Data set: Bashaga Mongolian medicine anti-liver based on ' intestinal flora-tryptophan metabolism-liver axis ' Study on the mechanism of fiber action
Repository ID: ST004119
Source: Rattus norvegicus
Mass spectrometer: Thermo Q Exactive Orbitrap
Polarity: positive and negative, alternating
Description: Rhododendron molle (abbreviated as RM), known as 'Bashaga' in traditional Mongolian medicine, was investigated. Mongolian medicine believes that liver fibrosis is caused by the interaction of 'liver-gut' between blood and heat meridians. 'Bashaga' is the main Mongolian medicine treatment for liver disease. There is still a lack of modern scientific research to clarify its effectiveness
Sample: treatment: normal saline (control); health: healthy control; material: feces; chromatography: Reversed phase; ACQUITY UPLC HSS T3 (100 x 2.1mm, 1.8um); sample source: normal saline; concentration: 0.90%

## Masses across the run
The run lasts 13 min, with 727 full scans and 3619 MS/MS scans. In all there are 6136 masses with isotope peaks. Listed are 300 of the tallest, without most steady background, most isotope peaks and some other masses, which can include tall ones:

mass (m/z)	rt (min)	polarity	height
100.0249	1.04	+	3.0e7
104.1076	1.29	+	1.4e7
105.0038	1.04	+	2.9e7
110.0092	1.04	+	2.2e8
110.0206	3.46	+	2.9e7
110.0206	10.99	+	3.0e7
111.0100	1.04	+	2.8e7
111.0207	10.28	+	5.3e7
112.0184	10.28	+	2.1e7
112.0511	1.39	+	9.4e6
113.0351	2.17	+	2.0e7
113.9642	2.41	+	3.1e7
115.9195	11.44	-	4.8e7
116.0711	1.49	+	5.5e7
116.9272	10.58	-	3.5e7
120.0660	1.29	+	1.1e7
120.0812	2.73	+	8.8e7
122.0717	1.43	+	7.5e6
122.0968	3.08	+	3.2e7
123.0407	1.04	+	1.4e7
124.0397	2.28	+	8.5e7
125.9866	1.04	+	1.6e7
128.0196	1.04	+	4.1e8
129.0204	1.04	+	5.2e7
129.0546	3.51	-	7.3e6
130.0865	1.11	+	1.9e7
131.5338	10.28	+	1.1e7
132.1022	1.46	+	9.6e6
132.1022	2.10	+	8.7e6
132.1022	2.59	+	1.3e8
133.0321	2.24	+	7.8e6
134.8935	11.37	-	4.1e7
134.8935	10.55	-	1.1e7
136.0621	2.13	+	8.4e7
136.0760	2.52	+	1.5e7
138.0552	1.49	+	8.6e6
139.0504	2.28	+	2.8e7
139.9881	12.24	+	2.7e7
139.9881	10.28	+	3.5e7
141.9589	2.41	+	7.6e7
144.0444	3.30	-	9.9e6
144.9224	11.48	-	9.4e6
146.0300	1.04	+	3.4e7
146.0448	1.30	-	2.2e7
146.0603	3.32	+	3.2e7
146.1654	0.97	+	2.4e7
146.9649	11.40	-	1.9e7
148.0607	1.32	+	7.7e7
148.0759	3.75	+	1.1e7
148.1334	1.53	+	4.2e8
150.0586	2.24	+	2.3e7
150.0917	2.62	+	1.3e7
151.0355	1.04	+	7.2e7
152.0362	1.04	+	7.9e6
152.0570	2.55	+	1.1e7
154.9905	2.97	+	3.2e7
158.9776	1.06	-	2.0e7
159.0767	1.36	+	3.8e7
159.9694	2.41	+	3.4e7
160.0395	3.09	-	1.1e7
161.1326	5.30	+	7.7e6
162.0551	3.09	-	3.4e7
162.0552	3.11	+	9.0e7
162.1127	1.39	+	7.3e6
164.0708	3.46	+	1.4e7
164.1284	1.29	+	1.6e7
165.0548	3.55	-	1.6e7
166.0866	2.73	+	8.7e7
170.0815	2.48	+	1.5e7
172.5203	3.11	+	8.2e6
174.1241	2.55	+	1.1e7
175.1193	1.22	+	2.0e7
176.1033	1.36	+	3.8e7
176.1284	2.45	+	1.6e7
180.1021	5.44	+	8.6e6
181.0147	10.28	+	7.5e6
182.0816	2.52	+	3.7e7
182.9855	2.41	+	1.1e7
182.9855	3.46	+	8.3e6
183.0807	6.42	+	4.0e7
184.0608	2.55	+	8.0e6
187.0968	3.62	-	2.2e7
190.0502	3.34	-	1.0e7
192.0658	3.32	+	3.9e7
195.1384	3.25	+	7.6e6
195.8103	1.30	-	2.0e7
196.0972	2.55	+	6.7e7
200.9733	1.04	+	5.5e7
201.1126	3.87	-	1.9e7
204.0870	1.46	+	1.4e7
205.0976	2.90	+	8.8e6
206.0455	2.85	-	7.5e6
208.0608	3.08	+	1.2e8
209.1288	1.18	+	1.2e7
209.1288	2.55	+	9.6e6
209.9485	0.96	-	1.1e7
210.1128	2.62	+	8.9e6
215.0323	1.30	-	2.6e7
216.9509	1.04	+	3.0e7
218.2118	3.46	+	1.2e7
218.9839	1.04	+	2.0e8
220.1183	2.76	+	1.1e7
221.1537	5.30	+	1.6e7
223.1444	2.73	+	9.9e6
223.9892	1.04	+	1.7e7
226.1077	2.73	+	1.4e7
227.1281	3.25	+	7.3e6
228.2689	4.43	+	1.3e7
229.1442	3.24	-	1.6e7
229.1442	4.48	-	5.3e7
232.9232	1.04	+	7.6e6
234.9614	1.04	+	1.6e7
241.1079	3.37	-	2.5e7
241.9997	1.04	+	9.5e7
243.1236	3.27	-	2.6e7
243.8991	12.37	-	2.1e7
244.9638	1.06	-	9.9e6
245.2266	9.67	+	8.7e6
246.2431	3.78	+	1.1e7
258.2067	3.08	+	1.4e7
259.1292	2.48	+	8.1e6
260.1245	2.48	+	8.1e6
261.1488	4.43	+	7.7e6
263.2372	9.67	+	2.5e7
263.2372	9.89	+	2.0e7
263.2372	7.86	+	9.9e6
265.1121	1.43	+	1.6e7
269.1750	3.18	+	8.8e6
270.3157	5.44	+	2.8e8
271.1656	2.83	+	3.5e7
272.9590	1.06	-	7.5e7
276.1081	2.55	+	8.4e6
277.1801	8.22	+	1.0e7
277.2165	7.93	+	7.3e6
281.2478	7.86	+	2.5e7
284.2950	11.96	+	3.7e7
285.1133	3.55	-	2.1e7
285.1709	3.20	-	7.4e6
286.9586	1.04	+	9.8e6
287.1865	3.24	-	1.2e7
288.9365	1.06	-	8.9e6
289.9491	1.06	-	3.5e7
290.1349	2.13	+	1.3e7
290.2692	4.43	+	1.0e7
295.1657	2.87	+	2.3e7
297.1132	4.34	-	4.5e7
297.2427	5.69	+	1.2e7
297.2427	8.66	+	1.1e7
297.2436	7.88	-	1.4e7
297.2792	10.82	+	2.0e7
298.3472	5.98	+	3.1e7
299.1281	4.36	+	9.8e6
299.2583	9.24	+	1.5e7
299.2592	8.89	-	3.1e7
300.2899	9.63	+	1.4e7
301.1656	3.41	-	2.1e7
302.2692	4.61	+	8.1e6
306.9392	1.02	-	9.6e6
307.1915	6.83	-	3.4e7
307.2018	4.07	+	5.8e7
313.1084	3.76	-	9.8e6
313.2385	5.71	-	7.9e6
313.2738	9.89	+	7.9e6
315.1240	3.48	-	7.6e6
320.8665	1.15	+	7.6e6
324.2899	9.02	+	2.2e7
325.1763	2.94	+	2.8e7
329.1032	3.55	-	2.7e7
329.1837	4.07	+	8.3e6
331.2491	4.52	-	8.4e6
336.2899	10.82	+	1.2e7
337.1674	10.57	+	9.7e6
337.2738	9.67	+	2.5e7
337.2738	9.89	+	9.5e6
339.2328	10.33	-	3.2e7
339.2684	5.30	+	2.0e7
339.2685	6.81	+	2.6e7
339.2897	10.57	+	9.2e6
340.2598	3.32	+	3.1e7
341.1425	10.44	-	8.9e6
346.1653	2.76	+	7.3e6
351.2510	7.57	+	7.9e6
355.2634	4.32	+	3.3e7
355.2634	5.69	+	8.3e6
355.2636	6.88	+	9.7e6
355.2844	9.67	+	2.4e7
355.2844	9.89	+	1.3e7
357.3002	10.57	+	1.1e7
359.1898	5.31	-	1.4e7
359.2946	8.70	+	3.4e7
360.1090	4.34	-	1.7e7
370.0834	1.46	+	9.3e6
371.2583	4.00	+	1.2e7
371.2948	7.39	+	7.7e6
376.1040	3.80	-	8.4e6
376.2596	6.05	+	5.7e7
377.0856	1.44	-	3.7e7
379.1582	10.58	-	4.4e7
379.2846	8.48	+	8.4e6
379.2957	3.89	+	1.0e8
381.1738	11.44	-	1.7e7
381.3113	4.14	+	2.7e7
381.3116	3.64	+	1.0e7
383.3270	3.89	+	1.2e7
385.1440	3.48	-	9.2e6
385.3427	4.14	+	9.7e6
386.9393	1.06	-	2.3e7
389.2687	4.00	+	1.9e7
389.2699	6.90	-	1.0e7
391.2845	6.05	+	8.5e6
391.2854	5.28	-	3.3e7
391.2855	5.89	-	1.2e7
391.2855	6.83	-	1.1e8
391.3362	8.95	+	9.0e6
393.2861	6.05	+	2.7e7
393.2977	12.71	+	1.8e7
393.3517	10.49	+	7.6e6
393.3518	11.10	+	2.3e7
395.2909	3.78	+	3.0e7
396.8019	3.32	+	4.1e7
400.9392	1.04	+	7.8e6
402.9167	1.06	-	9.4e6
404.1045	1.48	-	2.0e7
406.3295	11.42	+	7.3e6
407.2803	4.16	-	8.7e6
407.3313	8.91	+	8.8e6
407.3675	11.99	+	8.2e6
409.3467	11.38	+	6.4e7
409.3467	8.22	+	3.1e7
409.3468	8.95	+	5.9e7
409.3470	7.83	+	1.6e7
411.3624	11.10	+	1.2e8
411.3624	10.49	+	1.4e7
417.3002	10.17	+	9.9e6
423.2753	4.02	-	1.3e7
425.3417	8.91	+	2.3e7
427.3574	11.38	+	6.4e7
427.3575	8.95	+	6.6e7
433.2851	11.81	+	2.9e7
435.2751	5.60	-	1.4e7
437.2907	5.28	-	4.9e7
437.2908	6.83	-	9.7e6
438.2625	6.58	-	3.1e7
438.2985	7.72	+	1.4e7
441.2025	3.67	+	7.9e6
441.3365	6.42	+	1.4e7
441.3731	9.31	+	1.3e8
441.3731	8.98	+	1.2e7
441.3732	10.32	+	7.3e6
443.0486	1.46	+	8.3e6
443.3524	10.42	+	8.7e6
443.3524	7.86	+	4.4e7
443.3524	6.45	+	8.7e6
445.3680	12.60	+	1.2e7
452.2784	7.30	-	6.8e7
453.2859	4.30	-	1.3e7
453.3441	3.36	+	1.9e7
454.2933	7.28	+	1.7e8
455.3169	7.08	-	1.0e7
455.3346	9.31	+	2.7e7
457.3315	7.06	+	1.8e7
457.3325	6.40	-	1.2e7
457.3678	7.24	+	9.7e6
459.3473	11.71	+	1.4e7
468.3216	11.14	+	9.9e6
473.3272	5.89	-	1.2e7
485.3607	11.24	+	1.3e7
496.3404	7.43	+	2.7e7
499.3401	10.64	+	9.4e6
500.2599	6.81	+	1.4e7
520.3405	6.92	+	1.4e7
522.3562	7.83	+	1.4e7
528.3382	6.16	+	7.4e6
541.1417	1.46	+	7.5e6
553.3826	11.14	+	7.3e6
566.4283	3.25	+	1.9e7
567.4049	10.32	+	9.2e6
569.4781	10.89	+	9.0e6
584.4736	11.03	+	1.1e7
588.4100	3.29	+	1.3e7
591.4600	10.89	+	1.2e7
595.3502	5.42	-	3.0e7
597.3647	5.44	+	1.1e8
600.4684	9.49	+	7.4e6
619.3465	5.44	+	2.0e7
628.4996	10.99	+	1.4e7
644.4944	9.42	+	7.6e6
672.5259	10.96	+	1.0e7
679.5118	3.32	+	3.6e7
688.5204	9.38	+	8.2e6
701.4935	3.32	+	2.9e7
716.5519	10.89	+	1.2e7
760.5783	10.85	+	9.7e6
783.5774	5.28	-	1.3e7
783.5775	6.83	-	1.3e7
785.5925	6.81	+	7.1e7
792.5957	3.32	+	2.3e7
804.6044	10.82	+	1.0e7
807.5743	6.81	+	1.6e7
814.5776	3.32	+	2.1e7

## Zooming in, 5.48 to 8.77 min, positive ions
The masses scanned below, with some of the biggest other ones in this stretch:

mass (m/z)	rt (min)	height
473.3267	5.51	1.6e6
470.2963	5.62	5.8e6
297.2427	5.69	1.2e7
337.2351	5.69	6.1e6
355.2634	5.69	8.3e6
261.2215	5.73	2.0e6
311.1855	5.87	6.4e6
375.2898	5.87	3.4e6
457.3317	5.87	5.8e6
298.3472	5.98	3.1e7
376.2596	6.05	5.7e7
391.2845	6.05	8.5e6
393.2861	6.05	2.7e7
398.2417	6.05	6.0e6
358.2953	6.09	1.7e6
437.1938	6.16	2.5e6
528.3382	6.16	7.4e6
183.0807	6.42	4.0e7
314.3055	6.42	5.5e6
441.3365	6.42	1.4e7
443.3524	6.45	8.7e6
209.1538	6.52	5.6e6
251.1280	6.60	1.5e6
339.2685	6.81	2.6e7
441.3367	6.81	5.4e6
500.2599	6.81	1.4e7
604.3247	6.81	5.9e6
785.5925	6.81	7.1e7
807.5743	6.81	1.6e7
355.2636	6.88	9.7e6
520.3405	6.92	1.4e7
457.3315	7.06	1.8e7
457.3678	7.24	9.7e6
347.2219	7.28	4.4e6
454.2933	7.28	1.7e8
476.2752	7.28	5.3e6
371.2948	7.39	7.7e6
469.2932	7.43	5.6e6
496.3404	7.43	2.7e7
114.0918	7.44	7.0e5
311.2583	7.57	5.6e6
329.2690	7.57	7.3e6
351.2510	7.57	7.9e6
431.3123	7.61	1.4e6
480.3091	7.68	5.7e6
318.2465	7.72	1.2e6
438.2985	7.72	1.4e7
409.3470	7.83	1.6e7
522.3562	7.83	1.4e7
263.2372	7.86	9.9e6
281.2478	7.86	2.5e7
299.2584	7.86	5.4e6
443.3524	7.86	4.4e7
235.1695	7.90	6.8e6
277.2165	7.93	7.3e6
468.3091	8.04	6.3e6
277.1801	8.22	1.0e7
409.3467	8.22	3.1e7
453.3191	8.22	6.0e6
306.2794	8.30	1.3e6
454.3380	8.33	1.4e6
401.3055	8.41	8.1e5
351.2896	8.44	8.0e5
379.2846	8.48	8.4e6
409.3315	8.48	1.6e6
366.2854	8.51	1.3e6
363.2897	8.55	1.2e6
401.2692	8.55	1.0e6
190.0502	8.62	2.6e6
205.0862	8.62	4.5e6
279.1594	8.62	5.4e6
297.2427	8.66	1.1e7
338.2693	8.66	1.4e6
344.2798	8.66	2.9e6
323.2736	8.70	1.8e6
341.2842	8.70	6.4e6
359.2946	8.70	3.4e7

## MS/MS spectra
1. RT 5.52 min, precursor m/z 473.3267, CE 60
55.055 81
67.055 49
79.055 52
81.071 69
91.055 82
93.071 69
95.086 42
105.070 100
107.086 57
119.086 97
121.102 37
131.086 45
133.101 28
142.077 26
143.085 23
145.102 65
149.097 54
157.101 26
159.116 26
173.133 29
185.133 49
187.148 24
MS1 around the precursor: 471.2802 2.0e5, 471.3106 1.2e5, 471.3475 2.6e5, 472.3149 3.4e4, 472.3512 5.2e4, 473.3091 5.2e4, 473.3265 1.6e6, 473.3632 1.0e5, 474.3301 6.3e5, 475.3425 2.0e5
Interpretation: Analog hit: Enoxolone | CC1(C(=O)O)CCC2(C)CCC3(C)C(=C2C1)CC(=O)C1C2(C)CCC(O)C(C)(C)C2CCC13C | [M+H]+ | delta +1.9793 | +O -CH2. 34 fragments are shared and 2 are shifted. Ion C29H45O5+, neutral C29H44O5. The scaffold is a hypothesis.
Peak formulas, by exact mass: 55.055 C4H7+; 67.055 C5H7+; 79.055 C6H7+; 81.071 C6H9+; 91.055 C7H7+; 93.071 C7H9+; 95.086 C7H11+; 105.070 C8H9+; 107.086 C8H11+; 119.086 C9H11+; 121.102 C9H13+; 131.086 C10H11+; 133.101 C10H13+; 143.085 C11H11+; 145.102 C11H13+; 149.097 C10H13O+; 157.101 C12H13+; 173.133 C13H17+

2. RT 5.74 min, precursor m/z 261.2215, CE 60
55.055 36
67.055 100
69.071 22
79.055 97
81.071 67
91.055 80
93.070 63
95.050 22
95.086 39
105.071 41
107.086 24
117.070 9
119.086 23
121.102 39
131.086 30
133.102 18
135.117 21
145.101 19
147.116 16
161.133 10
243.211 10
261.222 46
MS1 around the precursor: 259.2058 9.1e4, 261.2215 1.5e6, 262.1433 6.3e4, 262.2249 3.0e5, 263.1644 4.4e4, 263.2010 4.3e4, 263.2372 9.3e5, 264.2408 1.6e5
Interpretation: The ion is C18H29O+.
Peak formulas, by exact mass: 55.055 C4H7+; 67.055 C5H7+; 69.071 C5H9+; 79.055 C6H7+; 81.071 C6H9+; 91.055 C7H7+; 93.070 C7H9+; 95.050 C6H7O+; 95.086 C7H11+; 105.071 C8H9+; 107.086 C8H11+; 117.070 C9H9+; 119.086 C9H11+; 121.102 C9H13+; 131.086 C10H11+; 133.102 C10H13+; 135.117 C10H15+; 161.133 C12H17+; 261.222 C18H29O+ precursor

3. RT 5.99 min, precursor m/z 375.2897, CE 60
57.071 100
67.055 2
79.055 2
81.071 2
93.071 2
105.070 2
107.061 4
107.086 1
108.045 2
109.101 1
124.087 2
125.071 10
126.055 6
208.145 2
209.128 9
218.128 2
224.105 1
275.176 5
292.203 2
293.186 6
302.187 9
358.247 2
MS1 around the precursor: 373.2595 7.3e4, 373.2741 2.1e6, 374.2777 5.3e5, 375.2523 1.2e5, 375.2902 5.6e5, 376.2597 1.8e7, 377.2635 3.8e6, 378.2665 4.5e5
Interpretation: Tentative composition C24H39O3+.
Peak formulas, by exact mass: 57.071 C4H9+
Chance of each structure for C24H38O3 [M+H]+: CC(C)(C)C(=O)OC1CCC2C3CCC4CC(=O)CCC4(C)C3CCC12C (0.07); Androstanolone valerate, CCCCC(=O)OC1CCC2C3CCC4CC(=O)CCC4(C)C3CCC12C (0.04); not listed (0.89)

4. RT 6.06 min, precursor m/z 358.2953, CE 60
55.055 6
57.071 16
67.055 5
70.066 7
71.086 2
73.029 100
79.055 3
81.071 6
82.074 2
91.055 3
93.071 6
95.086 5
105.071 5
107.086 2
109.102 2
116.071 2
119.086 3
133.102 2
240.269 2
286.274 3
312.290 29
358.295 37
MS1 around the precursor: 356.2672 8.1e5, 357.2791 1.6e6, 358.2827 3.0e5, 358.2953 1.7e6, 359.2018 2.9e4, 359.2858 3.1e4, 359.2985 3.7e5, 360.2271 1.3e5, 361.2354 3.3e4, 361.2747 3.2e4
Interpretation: Tentative composition C20H40NO4+. Another ion of the same compound would help confirm this.
Peak formulas, by exact mass: 55.055 C4H7+; 57.071 C4H9+; 67.055 C5H7+; 70.066 C4H8N+; 73.029 C3H5O2+; 81.071 C6H9+; 93.071 C7H9+; 95.086 C7H11+; 105.071 C8H9+; 358.295 C20H40NO4+ precursor

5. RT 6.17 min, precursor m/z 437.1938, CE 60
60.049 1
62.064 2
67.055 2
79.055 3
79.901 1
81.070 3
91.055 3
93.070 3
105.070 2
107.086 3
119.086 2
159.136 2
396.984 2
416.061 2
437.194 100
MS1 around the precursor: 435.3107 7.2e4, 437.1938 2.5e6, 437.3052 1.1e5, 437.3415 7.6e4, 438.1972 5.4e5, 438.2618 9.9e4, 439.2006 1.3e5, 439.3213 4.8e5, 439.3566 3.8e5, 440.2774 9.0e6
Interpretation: The ion is C24H30NaO6+. A better scan would help confirm this.
Peak formulas, by exact mass: 67.055 C5H7+; 79.055 C6H7+; 81.070 C6H9+; 91.055 C7H7+; 93.070 C7H9+; 105.070 C8H9+; 107.086 C8H11+; 119.086 C9H11+; 437.194 C24H30NaO6+ precursor
Chance of each structure for C24H30O6 [M+Na]+: Eplerenone, COC(=O)C1CC2=CC(=O)CCC2(C)C23OC2CC2(C)C(CCC24CCC(=O)O4)C13 (0.39); COC(=O)C1CC2=CC(=O)CCC2(C)C2C3OC3C3(C)C(CCC34CCC(=O)O4)C12 (0.03); not listed (0.58)

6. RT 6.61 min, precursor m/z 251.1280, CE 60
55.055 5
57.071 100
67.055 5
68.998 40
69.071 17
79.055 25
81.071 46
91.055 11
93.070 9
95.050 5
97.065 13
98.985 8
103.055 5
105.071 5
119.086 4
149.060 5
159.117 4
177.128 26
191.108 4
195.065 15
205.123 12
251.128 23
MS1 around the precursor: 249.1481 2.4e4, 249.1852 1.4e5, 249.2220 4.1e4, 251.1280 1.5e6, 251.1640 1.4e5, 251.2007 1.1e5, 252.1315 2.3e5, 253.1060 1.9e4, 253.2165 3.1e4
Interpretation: Ion C14H19O4+, likely [M+H]+ of C14H18O4; structure open.
Peak formulas, by exact mass: 55.055 C4H7+; 57.071 C4H9+; 67.055 C5H7+; 68.998 C3HO2+; 69.071 C5H9+; 79.055 C6H7+; 81.071 C6H9+; 91.055 C7H7+; 93.070 C7H9+; 95.050 C6H7O+; 97.065 C6H9O+; 103.055 C8H7+; 105.071 C8H9+; 119.086 C9H11+; 149.060 C9H9O2+; 159.117 C12H15+; 177.128 C12H17O+; 191.108 C12H15O2+; 195.065 C10H11O4+; 205.123 C13H17O2+; 251.128 C14H19O4+ precursor
Chance of each structure for C14H18O4 [M+H]+: 3,6-ditert-butylfuro[3,2-b]furan-2,5-dione, CC(C)(C)C1=C2OC(=O)C(C(C)(C)C)=C2OC1=O (0.07); 1,4-ditert-butylfuro[3,4-c]furan-3,6-dione, CC(C)(C)C1=C2C(=O)OC(C(C)(C)C)=C2C(=O)O1 (0.07); C=CC1(C)COC(=O)C12OC(C(C)CC)=CC2=O (0.06); not listed (0.80)

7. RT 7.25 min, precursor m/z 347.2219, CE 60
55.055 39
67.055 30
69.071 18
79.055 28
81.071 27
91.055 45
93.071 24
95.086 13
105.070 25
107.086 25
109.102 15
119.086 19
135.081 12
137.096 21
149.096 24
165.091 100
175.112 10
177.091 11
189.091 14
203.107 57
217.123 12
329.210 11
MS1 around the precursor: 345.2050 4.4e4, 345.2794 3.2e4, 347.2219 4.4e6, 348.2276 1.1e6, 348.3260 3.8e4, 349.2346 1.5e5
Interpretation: The ion is C21H31O4+.
Peak formulas, by exact mass: 55.055 C4H7+; 67.055 C5H7+; 69.071 C5H9+; 79.055 C6H7+; 81.071 C6H9+; 91.055 C7H7+; 93.071 C7H9+; 95.086 C7H11+; 105.070 C8H9+; 107.086 C8H11+; 109.102 C8H13+; 119.086 C9H11+; 135.081 C9H11O+; 137.096 C9H13O+; 149.096 C10H13O+; 165.091 C10H13O2+; 175.112 C12H15O+; 177.091 C11H13O2+; 203.107 C13H15O2+; 217.123 C14H17O2+
Chance of each structure for C21H30O4 [M+H]+: CC(=O)Oc1c(C)c(C)c2c(c1C)CCC(C)(CCCC1(C)CO1)O2 (0.09); Cc1c(C)c2c(c(C)c1O)C=CC(C)(CCCC(C)CCC(=O)O)O2 (in silico) (0.07); not listed (0.84)

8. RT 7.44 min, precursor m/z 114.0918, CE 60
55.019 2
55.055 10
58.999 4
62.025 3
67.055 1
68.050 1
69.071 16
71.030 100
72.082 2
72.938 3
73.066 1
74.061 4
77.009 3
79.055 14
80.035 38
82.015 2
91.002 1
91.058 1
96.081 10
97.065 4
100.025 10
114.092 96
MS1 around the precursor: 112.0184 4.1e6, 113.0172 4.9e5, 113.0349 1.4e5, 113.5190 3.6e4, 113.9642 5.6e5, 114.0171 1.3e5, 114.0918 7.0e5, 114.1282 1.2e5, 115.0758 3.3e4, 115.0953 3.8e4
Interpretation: The ion is C6H12NO+. Much of the strong signal is not assigned to this ion. The spectrum may be mixed.

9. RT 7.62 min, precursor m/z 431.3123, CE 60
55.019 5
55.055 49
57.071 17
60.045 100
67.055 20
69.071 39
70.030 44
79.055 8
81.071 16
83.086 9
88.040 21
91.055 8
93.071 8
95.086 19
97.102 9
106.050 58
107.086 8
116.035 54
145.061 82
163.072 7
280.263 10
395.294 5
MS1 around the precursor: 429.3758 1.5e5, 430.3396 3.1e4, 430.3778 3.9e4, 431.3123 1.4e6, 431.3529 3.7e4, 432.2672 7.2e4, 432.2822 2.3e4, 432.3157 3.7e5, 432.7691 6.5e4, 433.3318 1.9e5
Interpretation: Ion C22H43N2O6+, likely [M+H]+ of C22H42N2O6; structure open.
Peak formulas, by exact mass: 55.019 C3H3O+; 55.055 C4H7+; 57.071 C4H9+; 60.045 C2H6NO+; 67.055 C5H7+; 69.071 C5H9+; 70.030 C3H4NO+; 79.055 C6H7+; 81.071 C6H9+; 83.086 C6H11+; 88.040 C3H6NO2+; 91.055 C7H7+; 93.071 C7H9+; 95.086 C7H11+; 97.102 C7H13+; 106.050 C3H8NO3+; 107.086 C8H11+; 116.035 C4H6NO3+; 145.061 C5H9N2O3+; 163.072 C5H11N2O4+
Chance of each structure for C22H42N2O6 [M+H]+: N-3-hydroxy-13-methyl-hexadecanoyl glycyl-serine, CC(C)CCCCCCCCCCCC(O)CC(=O)NCC(=O)NC(CO)C(=O)O (0.10); not listed (0.90)

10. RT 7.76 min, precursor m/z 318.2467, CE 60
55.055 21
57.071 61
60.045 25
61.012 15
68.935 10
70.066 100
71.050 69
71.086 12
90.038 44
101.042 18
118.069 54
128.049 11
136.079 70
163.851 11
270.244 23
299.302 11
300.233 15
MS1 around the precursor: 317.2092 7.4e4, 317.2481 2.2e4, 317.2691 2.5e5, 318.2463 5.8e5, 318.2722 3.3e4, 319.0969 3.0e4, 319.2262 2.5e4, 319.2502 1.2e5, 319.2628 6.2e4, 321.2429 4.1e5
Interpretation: Ion C17H36NO2S+, likely [M+H]+ of C17H35NO2S; structure open.
Peak formulas, by exact mass: 55.055 C4H7+; 57.071 C4H9+; 60.045 C2H6NO+; 61.012 C2H5S+; 70.066 C4H8N+; 71.050 C4H7O+; 71.086 C5H11+; 90.038 C3H8NS+; 101.042 C5H9S+; 118.069 C5H12NS+; 136.079 C5H14NOS+; 270.244 C16H32NO2+
Chance of each structure for C17H35NO2S [M+H]+: N-(1-hydroxy-4-methylsulfanylbutan-2-yl)dodecanamide, CCCCCCCCCCCC(=O)NC(CO)CCSC (0.23); not listed (0.77)

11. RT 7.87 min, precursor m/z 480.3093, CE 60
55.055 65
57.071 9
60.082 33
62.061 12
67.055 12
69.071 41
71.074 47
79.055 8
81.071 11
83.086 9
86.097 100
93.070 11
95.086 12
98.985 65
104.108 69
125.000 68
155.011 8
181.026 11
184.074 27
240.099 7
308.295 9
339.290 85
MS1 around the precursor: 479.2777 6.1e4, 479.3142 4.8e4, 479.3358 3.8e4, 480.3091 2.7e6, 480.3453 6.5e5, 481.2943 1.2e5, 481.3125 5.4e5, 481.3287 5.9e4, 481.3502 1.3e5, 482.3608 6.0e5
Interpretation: The ion is C23H47NO7P+.
Peak formulas, by exact mass: 55.055 C4H7+; 57.071 C4H9+; 60.082 C3H10N+; 62.061 C2H8NO+; 67.055 C5H7+; 69.071 C5H9+; 79.055 C6H7+; 81.071 C6H9+; 83.086 C6H11+; 86.097 C5H12N+; 93.070 C7H9+; 95.086 C7H11+; 98.985 H4O4P+; 104.108 C5H14NO+; 125.000 C2H6O4P+; 155.011 C3H8O5P+; 181.026 C5H10O5P+; 184.074 C5H15NO4P+

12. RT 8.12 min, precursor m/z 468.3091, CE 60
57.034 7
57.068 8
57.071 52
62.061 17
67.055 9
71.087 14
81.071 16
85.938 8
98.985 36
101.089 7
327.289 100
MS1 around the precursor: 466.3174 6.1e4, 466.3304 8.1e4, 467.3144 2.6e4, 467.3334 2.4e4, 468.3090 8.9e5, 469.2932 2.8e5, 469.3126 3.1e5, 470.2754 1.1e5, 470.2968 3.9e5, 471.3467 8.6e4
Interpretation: The ion is C22H47NO7P+.
Peak formulas, by exact mass: 57.034 C3H5O+; 57.071 C4H9+; 62.061 C2H8NO+; 67.055 C5H7+; 71.087 C5H11+; 81.071 C6H9+; 98.985 H4O4P+

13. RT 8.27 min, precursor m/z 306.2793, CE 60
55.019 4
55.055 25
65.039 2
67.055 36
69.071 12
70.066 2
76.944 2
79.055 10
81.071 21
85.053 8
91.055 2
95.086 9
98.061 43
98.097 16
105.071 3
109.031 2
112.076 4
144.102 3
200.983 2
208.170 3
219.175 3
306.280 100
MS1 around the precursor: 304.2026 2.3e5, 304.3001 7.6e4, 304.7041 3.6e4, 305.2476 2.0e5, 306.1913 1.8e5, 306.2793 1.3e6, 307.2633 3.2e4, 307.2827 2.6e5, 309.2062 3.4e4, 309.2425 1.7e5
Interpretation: The ion is C20H36NO+.
Peak formulas, by exact mass: 55.019 C3H3O+; 55.055 C4H7+; 65.039 C5H5+; 67.055 C5H7+; 69.071 C5H9+; 70.066 C4H8N+; 79.055 C6H7+; 81.071 C6H9+; 91.055 C7H7+; 95.086 C7H11+; 98.061 C5H8NO+; 98.097 C6H12N+; 105.071 C8H9+; 112.076 C6H10NO+; 208.170 C13H22NO+; 219.175 C15H23O+; 306.280 C20H36NO+ precursor
Chance of each structure for C20H35NO [M+H]+: 2-[(8Z,11Z)-heptadeca-8,11-dienyl]-4,5-dihydro-1,3-oxazole, CCCCCC=CCC=CCCCCCCCC1=NCCO1 (0.29); not listed (0.71)

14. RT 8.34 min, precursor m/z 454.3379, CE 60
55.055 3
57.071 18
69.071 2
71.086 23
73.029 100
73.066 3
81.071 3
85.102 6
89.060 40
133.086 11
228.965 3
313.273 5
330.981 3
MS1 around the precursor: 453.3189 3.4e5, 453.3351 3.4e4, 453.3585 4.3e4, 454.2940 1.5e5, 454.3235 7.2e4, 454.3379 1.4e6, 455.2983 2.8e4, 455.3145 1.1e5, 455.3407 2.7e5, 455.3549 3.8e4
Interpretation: Tentative composition C22H48NO8+.
Peak formulas, by exact mass: 57.071 C4H9+; 71.086 C5H11+; 73.029 C3H5O2+; 85.102 C6H13+; 89.060 C4H9O2+; 133.086 C6H13O3+

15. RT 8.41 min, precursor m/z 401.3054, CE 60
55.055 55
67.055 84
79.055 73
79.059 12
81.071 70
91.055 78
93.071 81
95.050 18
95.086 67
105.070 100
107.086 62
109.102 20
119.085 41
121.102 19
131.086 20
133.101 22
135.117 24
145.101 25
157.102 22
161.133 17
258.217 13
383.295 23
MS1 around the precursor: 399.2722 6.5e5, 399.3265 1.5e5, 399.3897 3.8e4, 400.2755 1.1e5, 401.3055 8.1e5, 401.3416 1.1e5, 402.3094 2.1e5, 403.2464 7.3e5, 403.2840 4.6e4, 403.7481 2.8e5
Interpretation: The ion is C26H41O3+.
Peak formulas, by exact mass: 55.055 C4H7+; 67.055 C5H7+; 79.055 C6H7+; 81.071 C6H9+; 91.055 C7H7+; 93.071 C7H9+; 95.050 C6H7O+; 95.086 C7H11+; 105.070 C8H9+; 107.086 C8H11+; 109.102 C8H13+; 119.085 C9H11+; 121.102 C9H13+; 131.086 C10H11+; 133.101 C10H13+; 135.117 C10H15+; 145.101 C11H13+; 157.102 C12H13+; 161.133 C12H17+

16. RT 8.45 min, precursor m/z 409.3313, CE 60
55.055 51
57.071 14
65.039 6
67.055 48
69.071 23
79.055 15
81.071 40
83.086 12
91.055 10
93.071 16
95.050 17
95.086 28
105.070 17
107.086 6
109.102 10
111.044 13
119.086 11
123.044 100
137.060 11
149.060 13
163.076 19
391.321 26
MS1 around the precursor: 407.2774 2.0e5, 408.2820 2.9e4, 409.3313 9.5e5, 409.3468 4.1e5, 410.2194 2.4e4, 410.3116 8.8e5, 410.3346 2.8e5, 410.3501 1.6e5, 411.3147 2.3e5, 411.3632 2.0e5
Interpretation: Ion C25H45O4+, likely [M+H]+ of C25H44O4; structure open.
Peak formulas, by exact mass: 55.055 C4H7+; 57.071 C4H9+; 65.039 C5H5+; 67.055 C5H7+; 69.071 C5H9+; 79.055 C6H7+; 81.071 C6H9+; 83.086 C6H11+; 91.055 C7H7+; 93.071 C7H9+; 95.050 C6H7O+; 95.086 C7H11+; 105.070 C8H9+; 107.086 C8H11+; 109.102 C8H13+; 111.044 C6H7O2+; 119.086 C9H11+; 123.044 C7H7O2+; 137.060 C8H9O2+; 149.060 C9H9O2+; 163.076 C10H11O2+

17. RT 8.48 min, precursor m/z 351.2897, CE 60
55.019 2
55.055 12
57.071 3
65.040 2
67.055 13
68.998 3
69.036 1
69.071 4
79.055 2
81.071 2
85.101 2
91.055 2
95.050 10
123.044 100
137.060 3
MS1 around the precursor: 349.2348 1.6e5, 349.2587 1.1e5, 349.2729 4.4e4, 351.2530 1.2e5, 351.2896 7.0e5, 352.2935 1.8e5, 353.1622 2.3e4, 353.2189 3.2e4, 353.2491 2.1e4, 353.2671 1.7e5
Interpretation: Ion C22H39O3+, likely [M+H]+ of C22H38O3; structure open. Class: Fatty Acyls.
Peak formulas, by exact mass: 55.055 C4H7+; 67.055 C5H7+; 95.050 C6H7O+; 123.044 C7H7O2+
Chance of each structure for C22H38O3 [M+H]+: 5-(15-hydroxyhexadecyl)benzene-1,3-diol, CC(O)CCCCCCCCCCCCCCc1cc(O)cc(O)c1 (0.19); CCCCCCCCCCCCCCC(O)Cc1cc(O)cc(O)c1 (in silico) (0.10); not listed (0.71)

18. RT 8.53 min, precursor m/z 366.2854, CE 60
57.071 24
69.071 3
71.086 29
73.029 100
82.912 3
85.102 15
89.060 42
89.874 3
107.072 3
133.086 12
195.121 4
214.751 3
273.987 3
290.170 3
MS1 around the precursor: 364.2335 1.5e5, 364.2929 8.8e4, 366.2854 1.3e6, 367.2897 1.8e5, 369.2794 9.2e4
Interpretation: Ion C18H40NO6+, likely [M+NH4]+ of C18H36O6; structure open.
Peak formulas, by exact mass: 57.071 C4H9+; 71.086 C5H11+; 73.029 C3H5O2+; 85.102 C6H13+; 89.060 C4H9O2+; 133.086 C6H13O3+

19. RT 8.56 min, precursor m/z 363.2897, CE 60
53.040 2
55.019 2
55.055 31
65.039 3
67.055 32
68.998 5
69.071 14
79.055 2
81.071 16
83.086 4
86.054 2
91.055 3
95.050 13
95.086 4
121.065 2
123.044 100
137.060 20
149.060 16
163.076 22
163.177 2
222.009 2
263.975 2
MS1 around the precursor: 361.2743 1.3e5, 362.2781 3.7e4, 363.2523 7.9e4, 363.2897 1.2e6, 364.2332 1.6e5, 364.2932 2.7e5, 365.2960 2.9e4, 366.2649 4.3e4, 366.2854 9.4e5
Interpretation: The ion is C23H39O3+.
Peak formulas, by exact mass: 55.055 C4H7+; 67.055 C5H7+; 68.998 C3HO2+; 69.071 C5H9+; 81.071 C6H9+; 95.050 C6H7O+; 95.086 C7H11+; 123.044 C7H7O2+; 137.060 C8H9O2+; 149.060 C9H9O2+; 163.076 C10H11O2+

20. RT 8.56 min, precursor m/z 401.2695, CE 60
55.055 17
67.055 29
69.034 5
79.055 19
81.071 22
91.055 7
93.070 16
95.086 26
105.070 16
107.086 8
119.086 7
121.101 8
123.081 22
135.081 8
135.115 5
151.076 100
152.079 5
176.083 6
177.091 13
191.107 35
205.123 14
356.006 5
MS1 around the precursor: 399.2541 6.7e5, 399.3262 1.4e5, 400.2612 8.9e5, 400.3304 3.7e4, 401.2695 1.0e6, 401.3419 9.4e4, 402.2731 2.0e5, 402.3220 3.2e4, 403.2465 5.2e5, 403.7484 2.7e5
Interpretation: Ion C25H37O4+, likely [M+H]+ of C25H36O4; structure open.
Peak formulas, by exact mass: 55.055 C4H7+; 67.055 C5H7+; 69.034 C4H5O+; 79.055 C6H7+; 81.071 C6H9+; 91.055 C7H7+; 93.070 C7H9+; 95.086 C7H11+; 105.070 C8H9+; 107.086 C8H11+; 119.086 C9H11+; 121.101 C9H13+; 123.081 C8H11O+; 135.081 C9H11O+; 151.076 C9H11O2+; 191.107 C12H15O2+; 205.123 C13H17O2+
Chance of each structure for C25H36O4 [M+H]+: 11'-carboxy-gamma-tocotrienol, CC(=CCCC1(C)CCc2cc(O)c(C)c(C)c2O1)CCC=C(C)CCC(=O)O (0.44); not listed (0.56)

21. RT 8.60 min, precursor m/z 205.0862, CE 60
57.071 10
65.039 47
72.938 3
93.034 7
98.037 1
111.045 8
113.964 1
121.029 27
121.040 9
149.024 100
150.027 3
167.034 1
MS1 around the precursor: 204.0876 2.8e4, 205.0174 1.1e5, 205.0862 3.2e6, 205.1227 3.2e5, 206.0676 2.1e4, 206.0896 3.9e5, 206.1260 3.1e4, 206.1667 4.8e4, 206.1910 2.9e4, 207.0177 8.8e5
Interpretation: [M+H-H2O]+ of C12H14O4: Monobutyl phthalate, CCCCOC(=O)c1ccccc1C(=O)O, or an isomer much like it.
Peak formulas, by exact mass: 57.071 C4H9+; 65.039 C5H5+; 93.034 C6H5O+; 111.045 C6H7O2+; 121.029 C7H5O2+; 149.024 C8H5O3+
Chance of each structure for C12H14O4 [M+H-H2O]+: Monobutyl phthalate, CCCCOC(=O)c1ccccc1C(=O)O (0.47); not listed (0.53)

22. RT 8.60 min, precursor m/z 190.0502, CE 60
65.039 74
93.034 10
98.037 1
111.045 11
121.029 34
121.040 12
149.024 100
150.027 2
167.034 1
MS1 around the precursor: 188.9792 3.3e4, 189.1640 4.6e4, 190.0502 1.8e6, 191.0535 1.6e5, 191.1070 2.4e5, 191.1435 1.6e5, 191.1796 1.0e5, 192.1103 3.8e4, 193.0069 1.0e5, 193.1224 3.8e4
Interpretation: The ion is C10H8NO3+.
Peak formulas, by exact mass: 65.039 C5H5+; 93.034 C6H5O+; 121.029 C7H5O2+; 149.024 C8H5O3+

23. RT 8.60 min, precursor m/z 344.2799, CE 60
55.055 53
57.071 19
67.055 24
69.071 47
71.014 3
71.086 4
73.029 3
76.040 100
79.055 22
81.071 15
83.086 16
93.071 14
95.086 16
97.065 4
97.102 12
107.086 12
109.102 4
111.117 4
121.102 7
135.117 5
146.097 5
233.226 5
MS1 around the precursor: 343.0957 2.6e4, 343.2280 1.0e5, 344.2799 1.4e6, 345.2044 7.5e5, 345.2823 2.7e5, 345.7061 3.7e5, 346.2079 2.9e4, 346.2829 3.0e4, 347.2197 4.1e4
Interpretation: The ion is C19H38NO4+.
Peak formulas, by exact mass: 55.055 C4H7+; 57.071 C4H9+; 67.055 C5H7+; 69.071 C5H9+; 76.040 C2H6NO2+; 79.055 C6H7+; 81.071 C6H9+; 83.086 C6H11+; 93.071 C7H9+; 95.086 C7H11+; 97.065 C6H9O+; 97.102 C7H13+; 107.086 C8H11+; 121.102 C9H13+; 135.117 C10H15+; 146.097 C10H12N+

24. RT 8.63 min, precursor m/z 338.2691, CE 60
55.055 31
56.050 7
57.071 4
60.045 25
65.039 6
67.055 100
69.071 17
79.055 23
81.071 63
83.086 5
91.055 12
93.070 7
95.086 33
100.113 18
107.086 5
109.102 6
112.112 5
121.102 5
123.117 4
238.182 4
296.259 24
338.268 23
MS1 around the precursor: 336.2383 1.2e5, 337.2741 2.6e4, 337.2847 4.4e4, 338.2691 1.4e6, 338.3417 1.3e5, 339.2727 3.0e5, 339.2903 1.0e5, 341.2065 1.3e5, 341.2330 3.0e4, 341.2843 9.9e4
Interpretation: The ion is C20H36NO3+.
Peak formulas, by exact mass: 55.055 C4H7+; 56.050 C3H6N+; 57.071 C4H9+; 60.045 C2H6NO+; 65.039 C5H5+; 67.055 C5H7+; 69.071 C5H9+; 79.055 C6H7+; 81.071 C6H9+; 83.086 C6H11+; 91.055 C7H7+; 93.070 C7H9+; 95.086 C7H11+; 100.113 C6H14N+; 107.086 C8H11+; 109.102 C8H13+; 112.112 C7H14N+; 121.102 C9H13+; 123.117 C9H15+; 238.182 C14H24NO2+; 338.268 C20H36NO3+ precursor
Chance of each structure for C20H35NO3 [M+H]+: 2-acetamidooctadeca-9,12-dienoic acid, CCCCCC=CCC=CCCCCCCC(NC(C)=O)C(=O)O (0.33); [(2S,3R,11E)-2-acetamidohexadeca-11,15-dien-3-yl] acetate, C=CCCC=CCCCCCCCC(OC(C)=O)C(C)NC(C)=O (0.10); not listed (0.57)

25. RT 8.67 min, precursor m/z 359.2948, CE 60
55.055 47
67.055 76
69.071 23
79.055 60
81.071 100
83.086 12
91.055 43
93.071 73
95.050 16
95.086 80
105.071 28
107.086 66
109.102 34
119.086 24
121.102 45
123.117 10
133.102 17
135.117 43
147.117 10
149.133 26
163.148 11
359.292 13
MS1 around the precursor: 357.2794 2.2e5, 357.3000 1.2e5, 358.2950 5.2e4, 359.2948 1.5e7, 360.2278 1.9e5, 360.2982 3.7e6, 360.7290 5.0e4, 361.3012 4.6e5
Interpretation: The ion is C24H39O2+.
Peak formulas, by exact mass: 55.055 C4H7+; 67.055 C5H7+; 69.071 C5H9+; 79.055 C6H7+; 81.071 C6H9+; 83.086 C6H11+; 91.055 C7H7+; 93.071 C7H9+; 95.050 C6H7O+; 95.086 C7H11+; 105.071 C8H9+; 107.086 C8H11+; 109.102 C8H13+; 119.086 C9H11+; 121.102 C9H13+; 123.117 C9H15+; 133.102 C10H13+; 135.117 C10H15+; 147.117 C11H15+; 149.133 C11H17+; 359.292 C24H39O2+ precursor

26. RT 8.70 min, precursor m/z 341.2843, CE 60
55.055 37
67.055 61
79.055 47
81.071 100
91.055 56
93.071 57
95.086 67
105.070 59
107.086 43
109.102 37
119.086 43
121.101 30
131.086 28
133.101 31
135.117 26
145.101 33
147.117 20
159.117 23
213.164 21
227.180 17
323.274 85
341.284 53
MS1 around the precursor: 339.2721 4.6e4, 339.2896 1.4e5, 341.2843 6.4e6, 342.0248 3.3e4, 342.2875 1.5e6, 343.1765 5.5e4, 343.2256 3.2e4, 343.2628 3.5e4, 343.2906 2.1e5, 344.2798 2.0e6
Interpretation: The ion is C24H37O+.
Peak formulas, by exact mass: 55.055 C4H7+; 67.055 C5H7+; 79.055 C6H7+; 81.071 C6H9+; 91.055 C7H7+; 93.071 C7H9+; 95.086 C7H11+; 105.070 C8H9+; 107.086 C8H11+; 109.102 C8H13+; 119.086 C9H11+; 121.101 C9H13+; 131.086 C10H11+; 133.101 C10H13+; 135.117 C10H15+; 145.101 C11H13+; 147.117 C11H15+; 159.117 C12H15+; 213.164 C16H21+; 227.180 C17H23+; 341.284 C24H37O+ precursor

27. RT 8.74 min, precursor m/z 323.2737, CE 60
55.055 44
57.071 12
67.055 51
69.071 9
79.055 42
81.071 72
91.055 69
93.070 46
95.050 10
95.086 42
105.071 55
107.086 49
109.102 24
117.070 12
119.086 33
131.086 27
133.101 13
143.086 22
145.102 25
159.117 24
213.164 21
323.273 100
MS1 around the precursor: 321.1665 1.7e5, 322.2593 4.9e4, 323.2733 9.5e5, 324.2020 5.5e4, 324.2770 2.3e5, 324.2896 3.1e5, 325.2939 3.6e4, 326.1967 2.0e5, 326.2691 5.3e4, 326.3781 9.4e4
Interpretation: The ion is C24H35+. Another ion of the same compound would help confirm this.
Peak formulas, by exact mass: 55.055 C4H7+; 57.071 C4H9+; 67.055 C5H7+; 69.071 C5H9+; 79.055 C6H7+; 81.071 C6H9+; 91.055 C7H7+; 93.070 C7H9+; 95.086 C7H11+; 105.071 C8H9+; 107.086 C8H11+; 109.102 C8H13+; 117.070 C9H9+; 119.086 C9H11+; 131.086 C10H11+; 133.101 C10H13+; 143.086 C11H11+; 145.102 C11H13+; 159.117 C12H15+; 213.164 C16H21+; 323.273 C24H35+ precursor

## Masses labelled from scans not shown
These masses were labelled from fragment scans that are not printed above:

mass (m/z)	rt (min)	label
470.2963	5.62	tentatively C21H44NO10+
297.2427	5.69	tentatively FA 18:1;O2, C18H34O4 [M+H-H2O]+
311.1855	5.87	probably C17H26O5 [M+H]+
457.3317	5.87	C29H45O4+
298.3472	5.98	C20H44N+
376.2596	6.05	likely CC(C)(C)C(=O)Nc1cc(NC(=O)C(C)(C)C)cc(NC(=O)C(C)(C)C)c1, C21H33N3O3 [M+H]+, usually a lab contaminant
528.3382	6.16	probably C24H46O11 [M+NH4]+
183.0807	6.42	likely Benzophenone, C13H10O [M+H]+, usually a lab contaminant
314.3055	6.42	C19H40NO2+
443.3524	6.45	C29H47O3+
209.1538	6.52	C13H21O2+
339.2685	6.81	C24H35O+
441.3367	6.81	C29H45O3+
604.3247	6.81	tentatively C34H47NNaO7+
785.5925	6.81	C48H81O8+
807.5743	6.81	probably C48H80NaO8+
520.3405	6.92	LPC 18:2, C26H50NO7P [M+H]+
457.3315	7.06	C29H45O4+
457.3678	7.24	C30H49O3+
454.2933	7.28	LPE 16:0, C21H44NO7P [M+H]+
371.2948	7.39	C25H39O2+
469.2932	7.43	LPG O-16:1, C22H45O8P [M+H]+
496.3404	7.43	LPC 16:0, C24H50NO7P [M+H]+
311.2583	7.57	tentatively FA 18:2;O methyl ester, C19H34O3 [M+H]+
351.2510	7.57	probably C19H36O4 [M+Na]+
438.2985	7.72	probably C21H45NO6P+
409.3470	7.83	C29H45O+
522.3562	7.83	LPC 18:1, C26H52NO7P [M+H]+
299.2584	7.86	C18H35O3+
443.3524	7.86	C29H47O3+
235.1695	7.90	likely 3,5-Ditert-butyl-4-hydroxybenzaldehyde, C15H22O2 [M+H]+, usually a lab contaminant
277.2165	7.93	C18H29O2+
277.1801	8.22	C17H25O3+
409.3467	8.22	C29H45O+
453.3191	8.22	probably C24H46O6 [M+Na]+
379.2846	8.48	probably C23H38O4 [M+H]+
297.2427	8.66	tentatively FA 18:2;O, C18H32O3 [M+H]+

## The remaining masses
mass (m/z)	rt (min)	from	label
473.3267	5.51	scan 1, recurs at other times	probably C29H44O5 [M+H]+ (perhaps background, or a peak's tail)
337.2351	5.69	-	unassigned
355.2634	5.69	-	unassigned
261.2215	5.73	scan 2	C18H29O+
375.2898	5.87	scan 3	tentatively C24H39O3+
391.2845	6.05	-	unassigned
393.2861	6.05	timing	probably [M+NH4]+ of the molecule that gives 376.2596 (C21H33N3O3), usually a lab contaminant
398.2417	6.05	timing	probably [M+Na]+ of the molecule that gives 376.2596 (C21H33N3O3), usually a lab contaminant
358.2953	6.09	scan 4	tentatively C20H40NO4+
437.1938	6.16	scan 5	probably C24H30NaO6+
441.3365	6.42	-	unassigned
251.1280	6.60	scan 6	probably C14H18O4 [M+H]+
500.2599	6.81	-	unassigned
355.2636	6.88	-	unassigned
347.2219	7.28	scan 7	C21H31O4+
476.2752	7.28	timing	probably [M+Na]+ of the molecule that gives 454.2933 (LPE 16:0)
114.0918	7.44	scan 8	probably C6H12NO+ (the spectrum may be mixed)
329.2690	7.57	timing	probably [M+H]+ of the molecule that gives 351.2510 (C19H36O4)
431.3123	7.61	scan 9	probably C22H42N2O6 [M+H]+
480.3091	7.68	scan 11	C23H47NO7P+
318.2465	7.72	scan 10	probably C17H35NO2S [M+H]+
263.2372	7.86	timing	probably [M+H-2H2O]+ of the molecule that gives 299.2584 (C18H34O3)
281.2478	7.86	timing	probably [M+H-H2O]+ of the molecule that gives 299.2584 (C18H34O3)
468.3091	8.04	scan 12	C22H47NO7P+
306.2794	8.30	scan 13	C20H36NO+
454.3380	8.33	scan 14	tentatively C22H48NO8+
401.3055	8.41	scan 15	C26H41O3+
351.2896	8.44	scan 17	probably C22H38O3 [M+H]+
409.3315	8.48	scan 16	probably C25H44O4 [M+H]+
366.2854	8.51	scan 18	probably C18H36O6 [M+NH4]+
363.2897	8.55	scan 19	C23H39O3+
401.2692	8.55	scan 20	probably C25H36O4 [M+H]+
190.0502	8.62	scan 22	C10H8NO3+
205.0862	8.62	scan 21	Monobutyl phthalate or an isomer, C12H14O4 [M+H-H2O]+, usually a lab contaminant
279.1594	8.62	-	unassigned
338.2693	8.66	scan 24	C20H36NO3+
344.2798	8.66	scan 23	C19H38NO4+
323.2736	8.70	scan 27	probably C24H35+
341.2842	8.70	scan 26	C24H37O+
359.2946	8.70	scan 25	C24H39O2+

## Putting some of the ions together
- At 6.05 min, 3 masses probably come from one molecule, likely CC(C)(C)C(=O)Nc1cc(NC(=O)C(C)(C)C)cc(NC(=O)C(C)(C)C)c1 (C21H33N3O3), usually a lab contaminant: 376.2596 [M+H]+, 398.2417 [M+Na]+ and 393.2861 [M+NH4]+.
- At 7.28 min, 2 masses probably come from one molecule, LPE 16:0 (C21H44NO7P): 454.2933 [M+H]+ and 476.2752 [M+Na]+.
- At 7.57 min, 2 masses probably come from one molecule, C19H36O4: 351.2510 [M+Na]+ and 329.2690 [M+H]+.
- At 7.86 min, 3 masses probably come from one molecule, C18H34O3: 299.2584 [M+H]+, 281.2478 [M+H-H2O]+ and 263.2372 [M+H-2H2O]+.